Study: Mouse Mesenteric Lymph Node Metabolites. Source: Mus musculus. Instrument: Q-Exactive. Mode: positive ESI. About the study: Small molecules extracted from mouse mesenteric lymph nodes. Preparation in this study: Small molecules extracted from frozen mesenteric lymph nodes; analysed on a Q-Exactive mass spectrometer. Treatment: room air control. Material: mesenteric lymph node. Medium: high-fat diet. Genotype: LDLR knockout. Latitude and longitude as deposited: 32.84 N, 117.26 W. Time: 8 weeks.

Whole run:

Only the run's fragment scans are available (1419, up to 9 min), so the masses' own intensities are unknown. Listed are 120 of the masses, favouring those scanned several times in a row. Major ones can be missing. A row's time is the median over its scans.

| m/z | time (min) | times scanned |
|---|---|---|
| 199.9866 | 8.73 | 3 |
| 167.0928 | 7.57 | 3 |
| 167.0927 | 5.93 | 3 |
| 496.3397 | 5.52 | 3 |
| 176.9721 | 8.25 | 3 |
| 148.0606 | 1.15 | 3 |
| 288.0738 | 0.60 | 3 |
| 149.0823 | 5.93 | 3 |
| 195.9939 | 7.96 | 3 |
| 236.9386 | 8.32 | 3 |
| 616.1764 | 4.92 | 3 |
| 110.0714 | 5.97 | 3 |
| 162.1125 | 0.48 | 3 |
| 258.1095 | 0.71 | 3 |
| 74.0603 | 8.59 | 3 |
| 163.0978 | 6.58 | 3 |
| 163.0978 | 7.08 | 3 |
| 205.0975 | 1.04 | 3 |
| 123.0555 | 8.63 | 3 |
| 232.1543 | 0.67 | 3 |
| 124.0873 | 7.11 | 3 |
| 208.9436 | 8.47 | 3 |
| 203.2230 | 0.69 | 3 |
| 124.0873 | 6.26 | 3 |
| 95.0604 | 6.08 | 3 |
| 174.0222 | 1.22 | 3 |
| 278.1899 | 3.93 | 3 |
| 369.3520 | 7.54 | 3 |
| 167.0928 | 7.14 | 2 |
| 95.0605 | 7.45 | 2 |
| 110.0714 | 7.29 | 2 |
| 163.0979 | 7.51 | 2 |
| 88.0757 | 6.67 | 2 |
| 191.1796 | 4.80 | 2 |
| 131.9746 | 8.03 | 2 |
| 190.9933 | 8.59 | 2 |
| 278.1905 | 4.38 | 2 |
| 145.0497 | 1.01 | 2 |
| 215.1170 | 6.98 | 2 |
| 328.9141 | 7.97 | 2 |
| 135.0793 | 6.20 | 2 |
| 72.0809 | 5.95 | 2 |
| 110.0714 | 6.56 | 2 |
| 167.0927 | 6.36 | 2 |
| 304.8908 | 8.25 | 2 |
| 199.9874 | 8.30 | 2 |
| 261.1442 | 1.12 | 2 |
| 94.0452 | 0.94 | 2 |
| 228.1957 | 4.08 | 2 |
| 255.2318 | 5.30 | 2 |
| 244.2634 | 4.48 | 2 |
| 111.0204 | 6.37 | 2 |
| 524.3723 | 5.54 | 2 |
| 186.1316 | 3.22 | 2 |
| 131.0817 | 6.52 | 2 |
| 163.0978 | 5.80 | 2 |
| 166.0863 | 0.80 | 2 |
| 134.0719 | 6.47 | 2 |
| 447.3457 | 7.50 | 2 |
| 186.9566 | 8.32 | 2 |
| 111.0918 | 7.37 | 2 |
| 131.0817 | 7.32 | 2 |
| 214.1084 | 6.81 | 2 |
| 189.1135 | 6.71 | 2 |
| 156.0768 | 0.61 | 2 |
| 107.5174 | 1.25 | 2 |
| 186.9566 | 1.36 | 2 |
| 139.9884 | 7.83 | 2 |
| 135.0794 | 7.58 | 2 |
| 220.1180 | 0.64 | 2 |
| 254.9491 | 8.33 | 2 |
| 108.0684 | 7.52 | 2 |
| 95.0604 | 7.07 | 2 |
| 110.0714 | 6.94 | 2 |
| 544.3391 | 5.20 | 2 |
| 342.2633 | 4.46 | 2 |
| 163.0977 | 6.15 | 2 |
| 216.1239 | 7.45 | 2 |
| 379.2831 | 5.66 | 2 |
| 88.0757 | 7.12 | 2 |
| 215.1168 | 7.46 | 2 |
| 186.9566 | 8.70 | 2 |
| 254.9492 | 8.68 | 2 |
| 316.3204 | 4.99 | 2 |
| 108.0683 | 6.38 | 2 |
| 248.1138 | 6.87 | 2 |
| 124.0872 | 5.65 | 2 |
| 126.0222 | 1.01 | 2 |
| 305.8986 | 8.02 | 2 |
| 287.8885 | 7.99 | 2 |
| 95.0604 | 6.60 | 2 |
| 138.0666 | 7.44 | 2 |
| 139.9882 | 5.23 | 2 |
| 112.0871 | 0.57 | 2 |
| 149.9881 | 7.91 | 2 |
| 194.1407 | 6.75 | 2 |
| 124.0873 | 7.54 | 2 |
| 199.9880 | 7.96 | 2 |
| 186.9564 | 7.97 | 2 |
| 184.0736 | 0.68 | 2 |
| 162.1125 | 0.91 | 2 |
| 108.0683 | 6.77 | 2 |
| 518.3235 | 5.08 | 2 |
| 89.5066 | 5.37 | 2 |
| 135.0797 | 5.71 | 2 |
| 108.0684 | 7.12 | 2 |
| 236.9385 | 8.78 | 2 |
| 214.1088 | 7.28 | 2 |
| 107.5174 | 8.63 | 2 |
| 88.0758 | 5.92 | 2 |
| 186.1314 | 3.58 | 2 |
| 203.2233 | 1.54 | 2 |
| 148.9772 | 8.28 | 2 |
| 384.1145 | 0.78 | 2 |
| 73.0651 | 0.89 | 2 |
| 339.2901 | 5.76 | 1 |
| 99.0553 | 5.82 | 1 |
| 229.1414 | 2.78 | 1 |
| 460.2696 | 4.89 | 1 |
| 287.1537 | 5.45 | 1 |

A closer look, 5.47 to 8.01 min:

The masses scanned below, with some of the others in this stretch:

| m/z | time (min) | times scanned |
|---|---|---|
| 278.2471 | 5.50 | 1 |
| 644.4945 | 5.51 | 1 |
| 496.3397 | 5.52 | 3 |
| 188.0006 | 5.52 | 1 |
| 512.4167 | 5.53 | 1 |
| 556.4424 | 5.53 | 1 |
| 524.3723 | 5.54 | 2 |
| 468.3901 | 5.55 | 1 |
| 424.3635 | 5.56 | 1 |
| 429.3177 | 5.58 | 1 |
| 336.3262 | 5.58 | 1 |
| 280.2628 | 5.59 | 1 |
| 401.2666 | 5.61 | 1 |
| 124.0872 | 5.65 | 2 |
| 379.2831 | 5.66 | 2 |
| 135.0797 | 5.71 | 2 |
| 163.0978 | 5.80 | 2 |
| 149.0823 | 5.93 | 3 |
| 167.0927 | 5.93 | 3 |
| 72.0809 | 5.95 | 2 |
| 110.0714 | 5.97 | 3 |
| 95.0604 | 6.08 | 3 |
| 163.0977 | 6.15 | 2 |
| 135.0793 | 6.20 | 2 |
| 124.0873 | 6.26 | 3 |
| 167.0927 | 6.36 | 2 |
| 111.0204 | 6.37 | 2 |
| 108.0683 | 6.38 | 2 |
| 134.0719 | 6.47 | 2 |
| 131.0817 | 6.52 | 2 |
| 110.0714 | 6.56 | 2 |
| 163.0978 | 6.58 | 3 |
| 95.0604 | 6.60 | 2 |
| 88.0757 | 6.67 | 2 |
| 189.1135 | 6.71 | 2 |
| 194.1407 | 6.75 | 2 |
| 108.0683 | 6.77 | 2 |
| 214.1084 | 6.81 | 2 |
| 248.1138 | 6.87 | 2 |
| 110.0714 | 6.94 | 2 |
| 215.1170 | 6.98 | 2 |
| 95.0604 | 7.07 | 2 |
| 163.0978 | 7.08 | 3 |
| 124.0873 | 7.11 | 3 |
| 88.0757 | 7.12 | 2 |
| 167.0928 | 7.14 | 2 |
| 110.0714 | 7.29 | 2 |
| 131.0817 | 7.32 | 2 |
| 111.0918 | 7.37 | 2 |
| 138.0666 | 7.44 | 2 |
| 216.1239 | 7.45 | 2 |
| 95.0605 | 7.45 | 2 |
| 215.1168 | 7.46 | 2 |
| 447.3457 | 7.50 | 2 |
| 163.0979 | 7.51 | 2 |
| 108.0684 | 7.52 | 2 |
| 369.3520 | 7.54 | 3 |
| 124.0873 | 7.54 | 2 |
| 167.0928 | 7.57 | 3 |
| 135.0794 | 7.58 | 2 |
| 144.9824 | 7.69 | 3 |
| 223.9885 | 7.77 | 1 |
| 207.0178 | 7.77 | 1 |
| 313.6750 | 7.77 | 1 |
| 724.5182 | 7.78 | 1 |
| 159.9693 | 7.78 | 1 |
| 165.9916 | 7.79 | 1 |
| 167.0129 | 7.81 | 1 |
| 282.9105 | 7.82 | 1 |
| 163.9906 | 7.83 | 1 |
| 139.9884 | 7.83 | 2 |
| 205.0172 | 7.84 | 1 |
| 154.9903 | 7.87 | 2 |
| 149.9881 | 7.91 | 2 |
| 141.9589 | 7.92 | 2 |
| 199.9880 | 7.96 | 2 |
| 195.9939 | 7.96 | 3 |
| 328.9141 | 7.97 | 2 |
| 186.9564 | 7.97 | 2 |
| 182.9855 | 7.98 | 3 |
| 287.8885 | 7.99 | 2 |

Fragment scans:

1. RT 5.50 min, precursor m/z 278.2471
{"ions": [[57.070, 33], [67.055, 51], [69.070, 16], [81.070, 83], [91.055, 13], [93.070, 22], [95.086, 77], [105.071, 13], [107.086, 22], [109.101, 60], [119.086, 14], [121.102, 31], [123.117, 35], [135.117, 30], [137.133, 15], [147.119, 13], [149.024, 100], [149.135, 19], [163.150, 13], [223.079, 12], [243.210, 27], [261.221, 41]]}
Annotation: Precursor loses NH3 to 261.221, H2O + NH3 to 243.210. Ion formula probably C18H32NO+.

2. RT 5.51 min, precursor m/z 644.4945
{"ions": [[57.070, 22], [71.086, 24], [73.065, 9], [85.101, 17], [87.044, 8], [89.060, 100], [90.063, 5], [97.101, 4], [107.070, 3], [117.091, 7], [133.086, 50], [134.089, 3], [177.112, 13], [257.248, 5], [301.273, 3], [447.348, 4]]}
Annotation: Assigned ions: 133.086 C6H13O3+, 89.060 C4H9O2+, 71.086 C5H11+. Tentatively CCCCCCCCCCCCOCCOCCOCCOCCOCCOCCOCCOCCOCCOCCO or a related isomer (C32H66O11, [M+NH4]+).

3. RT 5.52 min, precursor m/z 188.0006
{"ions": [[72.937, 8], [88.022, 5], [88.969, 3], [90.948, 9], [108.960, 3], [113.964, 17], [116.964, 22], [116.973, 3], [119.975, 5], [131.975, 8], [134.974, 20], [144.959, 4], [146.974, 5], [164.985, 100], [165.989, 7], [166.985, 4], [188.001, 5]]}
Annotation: Likely inorganic or metal-containing ion.

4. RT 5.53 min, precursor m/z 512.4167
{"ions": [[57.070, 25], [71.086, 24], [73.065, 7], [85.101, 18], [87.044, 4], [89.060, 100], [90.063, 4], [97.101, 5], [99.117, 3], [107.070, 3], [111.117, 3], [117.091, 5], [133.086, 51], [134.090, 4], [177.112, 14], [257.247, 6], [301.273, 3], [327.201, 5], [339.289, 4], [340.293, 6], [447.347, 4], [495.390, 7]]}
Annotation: Tentatively Dodecylheptaglycol, CCCCCCCCCCCCOCCOCCOCCOCCOCCOCCOCCO or a related isomer (C26H54O8, [M+NH4]+). Likely class: Organooxygen compounds.

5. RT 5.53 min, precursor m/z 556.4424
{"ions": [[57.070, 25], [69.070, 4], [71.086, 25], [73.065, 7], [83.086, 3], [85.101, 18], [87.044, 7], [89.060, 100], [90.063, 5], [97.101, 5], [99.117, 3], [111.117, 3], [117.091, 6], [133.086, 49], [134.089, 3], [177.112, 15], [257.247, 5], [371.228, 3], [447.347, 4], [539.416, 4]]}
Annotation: Likely Octaethylene glycol monododecyl ether, CCCCCCCCCCCCOCCOCCOCCOCCOCCOCCOCCOCCO or a close isomer (C28H58O9, [M+NH4]+). Likely class: Organooxygen compounds.

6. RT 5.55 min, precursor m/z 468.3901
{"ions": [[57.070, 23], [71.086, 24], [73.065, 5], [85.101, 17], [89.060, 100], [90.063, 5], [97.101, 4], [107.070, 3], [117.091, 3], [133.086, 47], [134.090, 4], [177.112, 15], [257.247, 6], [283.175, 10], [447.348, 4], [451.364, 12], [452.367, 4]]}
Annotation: Precursor loses NH3 to 451.364. Tentatively Hexaethylene glycol monododecyl ether, CCCCCCCCCCCCOCCOCCOCCOCCOCCOCCO or a related isomer (C24H50O7, [M+NH4]+).

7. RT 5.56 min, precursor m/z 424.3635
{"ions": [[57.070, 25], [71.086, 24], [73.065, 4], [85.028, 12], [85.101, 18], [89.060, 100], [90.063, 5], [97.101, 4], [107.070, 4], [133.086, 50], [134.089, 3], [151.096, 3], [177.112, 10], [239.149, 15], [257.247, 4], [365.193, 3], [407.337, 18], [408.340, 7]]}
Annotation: Precursor loses NH3 to 407.337. Tentatively Laureth-5, CCCCCCCCCCCCOCCOCCOCCOCCOCCO or a related isomer (C22H46O6, [M+NH4]+). Likely class: Organooxygen compounds.

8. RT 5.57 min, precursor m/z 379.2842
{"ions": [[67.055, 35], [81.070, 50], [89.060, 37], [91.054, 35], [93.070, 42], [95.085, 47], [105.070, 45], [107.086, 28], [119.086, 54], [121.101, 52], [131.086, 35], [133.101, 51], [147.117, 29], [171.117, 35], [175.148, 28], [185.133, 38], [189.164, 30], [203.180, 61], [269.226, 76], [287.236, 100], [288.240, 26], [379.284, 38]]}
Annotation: Assigned ions: 287.236 C20H31O+, 269.226 C20H29+, 203.180 C15H23+. Ion C23H39O4+, likely [M+H]+ of C23H38O4; structure open. Likely class: Glycerolipids.

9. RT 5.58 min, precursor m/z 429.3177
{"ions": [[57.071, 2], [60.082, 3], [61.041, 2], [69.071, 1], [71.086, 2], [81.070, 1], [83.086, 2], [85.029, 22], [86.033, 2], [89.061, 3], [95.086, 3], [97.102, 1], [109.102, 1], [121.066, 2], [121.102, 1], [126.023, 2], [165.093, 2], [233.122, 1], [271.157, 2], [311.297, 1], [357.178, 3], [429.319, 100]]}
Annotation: Comes out with scan 7, and the two masses fit one molecule, C22H46O6, as [M+NH4]+ there and [M+Na]+ here. Tentatively Laureth-5, CCCCCCCCCCCCOCCOCCOCCOCCOCCO or a related isomer (C22H46O6, [M+Na]+). Likely class: Organooxygen compounds. This ion alone may not settle the call.

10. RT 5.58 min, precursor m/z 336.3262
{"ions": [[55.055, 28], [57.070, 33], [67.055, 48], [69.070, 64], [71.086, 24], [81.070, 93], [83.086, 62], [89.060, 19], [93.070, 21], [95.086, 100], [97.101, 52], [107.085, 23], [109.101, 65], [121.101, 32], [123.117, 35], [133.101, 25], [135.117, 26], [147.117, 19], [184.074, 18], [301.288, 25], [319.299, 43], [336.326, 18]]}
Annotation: Precursor loses NH3 to 319.299, H2O + NH3 to 301.288. A weak lead: FA 22:2 amide, C22H41NO, [M+H]+.

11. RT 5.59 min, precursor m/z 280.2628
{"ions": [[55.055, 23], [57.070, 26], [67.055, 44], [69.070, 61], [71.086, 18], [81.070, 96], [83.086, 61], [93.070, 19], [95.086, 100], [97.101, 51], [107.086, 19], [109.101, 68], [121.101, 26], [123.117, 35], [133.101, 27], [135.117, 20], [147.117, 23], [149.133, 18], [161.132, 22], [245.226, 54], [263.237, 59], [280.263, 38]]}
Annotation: Precursor loses NH3 to 263.237, H2O + NH3 to 245.226. A weak lead: FA 18:2 amide, C18H33NO, [M+H]+.

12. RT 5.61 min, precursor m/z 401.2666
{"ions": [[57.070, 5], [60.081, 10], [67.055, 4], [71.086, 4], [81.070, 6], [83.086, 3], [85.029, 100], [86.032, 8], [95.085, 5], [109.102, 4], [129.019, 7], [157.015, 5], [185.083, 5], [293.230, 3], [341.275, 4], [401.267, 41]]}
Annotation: Elutes with scan 8, and together they fit one molecule, C23H38O4, as [M+H]+ there and [M+Na]+ here. Likely the lipid MG 20:4 (C23H38O4, [M+Na]+). This ion alone may not settle the call.

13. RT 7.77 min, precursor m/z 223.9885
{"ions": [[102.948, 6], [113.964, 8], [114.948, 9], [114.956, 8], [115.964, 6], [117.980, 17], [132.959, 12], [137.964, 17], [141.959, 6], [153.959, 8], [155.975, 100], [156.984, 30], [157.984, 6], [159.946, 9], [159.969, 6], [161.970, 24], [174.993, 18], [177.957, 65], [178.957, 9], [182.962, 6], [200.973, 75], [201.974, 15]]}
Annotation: Likely inorganic or metal-containing ion.

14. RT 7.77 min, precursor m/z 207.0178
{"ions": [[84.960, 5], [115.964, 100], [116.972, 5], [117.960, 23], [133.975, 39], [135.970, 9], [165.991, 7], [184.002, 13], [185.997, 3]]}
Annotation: Likely inorganic or metal-containing ion.

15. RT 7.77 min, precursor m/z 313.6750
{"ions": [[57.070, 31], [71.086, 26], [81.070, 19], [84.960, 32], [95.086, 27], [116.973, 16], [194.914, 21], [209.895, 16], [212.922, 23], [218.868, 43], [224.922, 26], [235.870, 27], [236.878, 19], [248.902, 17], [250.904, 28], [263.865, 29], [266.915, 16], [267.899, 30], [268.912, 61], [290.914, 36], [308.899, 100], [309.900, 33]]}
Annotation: Likely inorganic or metal-containing ion.

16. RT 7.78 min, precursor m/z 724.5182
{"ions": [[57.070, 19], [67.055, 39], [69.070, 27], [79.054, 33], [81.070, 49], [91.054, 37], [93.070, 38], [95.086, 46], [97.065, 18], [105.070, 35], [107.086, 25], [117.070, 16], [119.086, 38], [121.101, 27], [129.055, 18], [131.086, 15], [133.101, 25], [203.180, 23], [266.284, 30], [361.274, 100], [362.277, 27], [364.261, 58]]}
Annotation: Fragments with one fitting formula: 119.086 C9H11+, 95.086 C7H11+, 93.070 C7H9+, 81.070 C6H9+, 67.055 C5H7+.

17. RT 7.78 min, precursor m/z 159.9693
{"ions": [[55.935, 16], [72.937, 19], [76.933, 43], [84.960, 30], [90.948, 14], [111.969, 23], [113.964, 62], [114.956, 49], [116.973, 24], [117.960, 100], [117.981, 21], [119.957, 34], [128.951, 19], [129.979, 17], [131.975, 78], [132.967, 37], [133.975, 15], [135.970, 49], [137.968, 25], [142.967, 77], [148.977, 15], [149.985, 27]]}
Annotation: Likely inorganic or metal-containing ion.

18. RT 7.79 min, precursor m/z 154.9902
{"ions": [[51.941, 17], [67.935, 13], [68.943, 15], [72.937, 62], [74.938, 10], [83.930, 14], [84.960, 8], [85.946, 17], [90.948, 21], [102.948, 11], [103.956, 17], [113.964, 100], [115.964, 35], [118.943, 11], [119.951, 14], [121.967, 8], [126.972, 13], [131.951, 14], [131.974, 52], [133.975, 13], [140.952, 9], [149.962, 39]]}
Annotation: Likely inorganic or metal-containing ion.

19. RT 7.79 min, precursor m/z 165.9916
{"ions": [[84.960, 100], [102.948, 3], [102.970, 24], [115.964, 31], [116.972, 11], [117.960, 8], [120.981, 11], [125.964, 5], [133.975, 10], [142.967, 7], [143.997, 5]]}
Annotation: Likely inorganic or metal-containing ion.

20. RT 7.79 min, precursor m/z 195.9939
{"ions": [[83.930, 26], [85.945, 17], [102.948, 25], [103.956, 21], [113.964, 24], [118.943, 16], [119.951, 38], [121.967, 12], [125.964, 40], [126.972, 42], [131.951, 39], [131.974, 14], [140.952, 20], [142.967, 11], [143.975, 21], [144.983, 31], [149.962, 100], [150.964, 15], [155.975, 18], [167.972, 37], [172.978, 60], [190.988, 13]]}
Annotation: Likely inorganic or metal-containing ion.

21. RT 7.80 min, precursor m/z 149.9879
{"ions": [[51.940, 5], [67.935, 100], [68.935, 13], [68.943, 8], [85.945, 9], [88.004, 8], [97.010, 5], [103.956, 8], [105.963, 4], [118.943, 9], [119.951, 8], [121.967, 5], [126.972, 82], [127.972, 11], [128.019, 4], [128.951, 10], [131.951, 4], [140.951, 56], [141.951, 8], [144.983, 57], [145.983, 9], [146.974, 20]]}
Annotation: Likely inorganic or metal-containing ion.

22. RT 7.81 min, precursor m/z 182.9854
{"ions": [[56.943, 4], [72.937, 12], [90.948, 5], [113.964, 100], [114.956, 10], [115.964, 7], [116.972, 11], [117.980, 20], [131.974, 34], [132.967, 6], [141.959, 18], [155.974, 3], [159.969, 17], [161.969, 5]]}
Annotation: Likely inorganic or metal-containing ion.

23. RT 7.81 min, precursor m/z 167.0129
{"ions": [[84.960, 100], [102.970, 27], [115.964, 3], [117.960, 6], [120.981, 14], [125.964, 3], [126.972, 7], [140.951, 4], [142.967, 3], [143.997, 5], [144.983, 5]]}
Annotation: Likely inorganic or metal-containing ion.

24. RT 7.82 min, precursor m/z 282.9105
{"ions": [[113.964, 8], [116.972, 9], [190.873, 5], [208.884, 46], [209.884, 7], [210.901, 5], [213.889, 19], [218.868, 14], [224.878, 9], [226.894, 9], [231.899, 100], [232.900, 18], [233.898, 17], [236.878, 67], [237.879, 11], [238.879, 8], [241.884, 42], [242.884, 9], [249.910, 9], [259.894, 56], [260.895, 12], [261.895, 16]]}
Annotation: Likely inorganic or metal-containing ion.

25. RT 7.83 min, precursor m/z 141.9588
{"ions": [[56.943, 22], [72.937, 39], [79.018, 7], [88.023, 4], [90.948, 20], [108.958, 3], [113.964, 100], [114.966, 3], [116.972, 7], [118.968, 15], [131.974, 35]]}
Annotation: Likely inorganic or metal-containing ion.

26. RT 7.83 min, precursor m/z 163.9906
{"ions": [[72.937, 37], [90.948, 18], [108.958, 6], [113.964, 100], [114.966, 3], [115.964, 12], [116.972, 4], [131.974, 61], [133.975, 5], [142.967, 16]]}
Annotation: Likely inorganic or metal-containing ion.

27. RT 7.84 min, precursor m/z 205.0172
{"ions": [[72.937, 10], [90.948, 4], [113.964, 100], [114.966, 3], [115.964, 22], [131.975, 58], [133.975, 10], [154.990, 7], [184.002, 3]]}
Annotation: Likely inorganic or metal-containing ion.

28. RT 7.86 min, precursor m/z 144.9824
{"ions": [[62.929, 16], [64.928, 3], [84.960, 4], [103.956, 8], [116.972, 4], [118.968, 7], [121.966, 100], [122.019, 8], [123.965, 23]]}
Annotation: Likely inorganic or metal-containing ion.

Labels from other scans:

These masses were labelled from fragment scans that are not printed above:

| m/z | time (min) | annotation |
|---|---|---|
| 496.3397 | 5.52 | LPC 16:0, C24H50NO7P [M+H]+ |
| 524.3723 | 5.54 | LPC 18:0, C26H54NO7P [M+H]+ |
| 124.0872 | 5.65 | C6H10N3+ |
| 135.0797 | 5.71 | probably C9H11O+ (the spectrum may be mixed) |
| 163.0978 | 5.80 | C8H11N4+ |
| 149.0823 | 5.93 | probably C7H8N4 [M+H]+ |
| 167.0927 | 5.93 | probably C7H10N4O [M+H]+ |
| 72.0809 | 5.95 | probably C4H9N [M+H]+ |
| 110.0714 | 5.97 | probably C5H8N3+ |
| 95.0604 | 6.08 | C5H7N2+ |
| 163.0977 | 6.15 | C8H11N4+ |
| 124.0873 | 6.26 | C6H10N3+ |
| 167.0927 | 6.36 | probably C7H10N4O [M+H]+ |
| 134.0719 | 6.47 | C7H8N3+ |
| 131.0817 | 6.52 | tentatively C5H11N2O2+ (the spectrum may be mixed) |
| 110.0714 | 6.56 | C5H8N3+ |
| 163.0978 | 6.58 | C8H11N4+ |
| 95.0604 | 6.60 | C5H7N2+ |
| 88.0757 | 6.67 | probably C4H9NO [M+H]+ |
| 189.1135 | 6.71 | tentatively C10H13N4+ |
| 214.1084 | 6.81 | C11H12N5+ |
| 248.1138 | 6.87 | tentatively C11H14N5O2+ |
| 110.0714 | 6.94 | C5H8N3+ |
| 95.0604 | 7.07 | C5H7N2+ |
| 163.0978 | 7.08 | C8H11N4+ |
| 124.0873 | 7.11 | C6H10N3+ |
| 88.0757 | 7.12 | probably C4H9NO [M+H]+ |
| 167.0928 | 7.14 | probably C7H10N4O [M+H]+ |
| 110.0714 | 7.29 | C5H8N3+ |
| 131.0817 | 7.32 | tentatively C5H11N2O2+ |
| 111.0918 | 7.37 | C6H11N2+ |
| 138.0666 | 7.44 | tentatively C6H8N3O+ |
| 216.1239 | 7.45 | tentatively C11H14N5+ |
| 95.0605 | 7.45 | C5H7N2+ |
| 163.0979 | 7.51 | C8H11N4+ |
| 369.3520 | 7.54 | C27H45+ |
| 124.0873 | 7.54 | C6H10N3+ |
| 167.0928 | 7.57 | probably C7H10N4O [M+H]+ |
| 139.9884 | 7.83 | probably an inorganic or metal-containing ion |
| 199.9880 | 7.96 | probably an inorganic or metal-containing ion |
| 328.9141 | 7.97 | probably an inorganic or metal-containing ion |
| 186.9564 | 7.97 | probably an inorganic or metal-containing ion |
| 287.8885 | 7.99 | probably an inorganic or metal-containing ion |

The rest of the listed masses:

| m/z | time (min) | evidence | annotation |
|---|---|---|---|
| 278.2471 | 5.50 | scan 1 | tentatively C18H32NO+ |
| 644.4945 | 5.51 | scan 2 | tentatively CCCCCCCCCCCCOCCOCCOCCOCCOCCOCCOCCOCCOCCOCCO or an isomer, C32H66O11 [M+NH4]+, usually a lab contaminant |
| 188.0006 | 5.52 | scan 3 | probably an inorganic or metal-containing ion |
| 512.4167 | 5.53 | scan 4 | tentatively Dodecylheptaglycol or an isomer, C26H54O8 [M+NH4]+, usually a lab contaminant |
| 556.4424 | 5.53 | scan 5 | likely Octaethylene glycol monododecyl ether or an isomer, C28H58O9 [M+NH4]+, usually a lab contaminant |
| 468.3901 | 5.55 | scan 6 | tentatively Hexaethylene glycol monododecyl ether or an isomer, C24H50O7 [M+NH4]+, usually a lab contaminant |
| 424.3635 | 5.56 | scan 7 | tentatively Laureth-5 or an isomer, C22H46O6 [M+NH4]+, usually a lab contaminant |
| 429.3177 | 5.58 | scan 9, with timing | probably [M+Na]+ of the molecule that gives 424.3635 (tentatively Laureth-5 or an isomer), usually a lab contaminant |
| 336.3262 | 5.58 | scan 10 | tentatively FA 22:2 amide, C22H41NO [M+H]+, usually a lab contaminant |
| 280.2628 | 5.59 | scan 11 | tentatively FA 18:2 amide, C18H33NO [M+H]+ |
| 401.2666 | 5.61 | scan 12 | likely MG 20:4, C23H38O4 [M+Na]+ |
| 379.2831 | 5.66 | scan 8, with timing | probably [M+H]+ of the molecule that gives 401.2666 (likely MG 20:4) |
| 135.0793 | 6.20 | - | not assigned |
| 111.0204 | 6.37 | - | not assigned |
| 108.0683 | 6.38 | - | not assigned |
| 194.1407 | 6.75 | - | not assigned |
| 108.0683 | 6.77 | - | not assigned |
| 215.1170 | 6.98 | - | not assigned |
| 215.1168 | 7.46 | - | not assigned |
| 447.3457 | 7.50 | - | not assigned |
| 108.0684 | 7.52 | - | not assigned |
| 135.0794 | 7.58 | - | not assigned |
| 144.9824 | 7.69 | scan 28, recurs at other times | probably an inorganic or metal-containing ion (perhaps background, or a peak's tail) |
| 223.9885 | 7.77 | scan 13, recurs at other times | probably an inorganic or metal-containing ion (perhaps background, or a peak's tail) |
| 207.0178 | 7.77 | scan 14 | probably an inorganic or metal-containing ion |
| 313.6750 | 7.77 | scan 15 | probably an inorganic or metal-containing ion |
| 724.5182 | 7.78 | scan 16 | not assigned |
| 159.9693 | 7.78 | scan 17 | probably an inorganic or metal-containing ion |
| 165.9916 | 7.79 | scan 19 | probably an inorganic or metal-containing ion |
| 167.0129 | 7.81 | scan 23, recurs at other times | probably an inorganic or metal-containing ion (perhaps background, or a peak's tail) |
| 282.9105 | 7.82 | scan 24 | probably an inorganic or metal-containing ion |
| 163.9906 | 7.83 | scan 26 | probably an inorganic or metal-containing ion |
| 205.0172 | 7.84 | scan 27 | probably an inorganic or metal-containing ion |
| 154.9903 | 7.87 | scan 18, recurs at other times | probably an inorganic or metal-containing ion (perhaps background, or a peak's tail) |
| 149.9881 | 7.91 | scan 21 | probably an inorganic or metal-containing ion |
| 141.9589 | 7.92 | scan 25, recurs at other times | probably an inorganic or metal-containing ion (perhaps background, or a peak's tail) |
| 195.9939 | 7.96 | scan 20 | probably an inorganic or metal-containing ion |
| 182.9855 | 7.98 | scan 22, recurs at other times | probably an inorganic or metal-containing ion (perhaps background, or a peak's tail) |

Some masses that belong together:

- At 5.56 min, 2 masses probably come from one molecule, tentatively Laureth-5 or an isomer (C22H46O6), usually a lab contaminant: 424.3635 [M+NH4]+ and 429.3177 [M+Na]+.
- At 5.61 min, 2 masses probably come from one molecule, likely MG 20:4 (C23H38O4): 401.2666 [M+Na]+ and 379.2831 [M+H]+.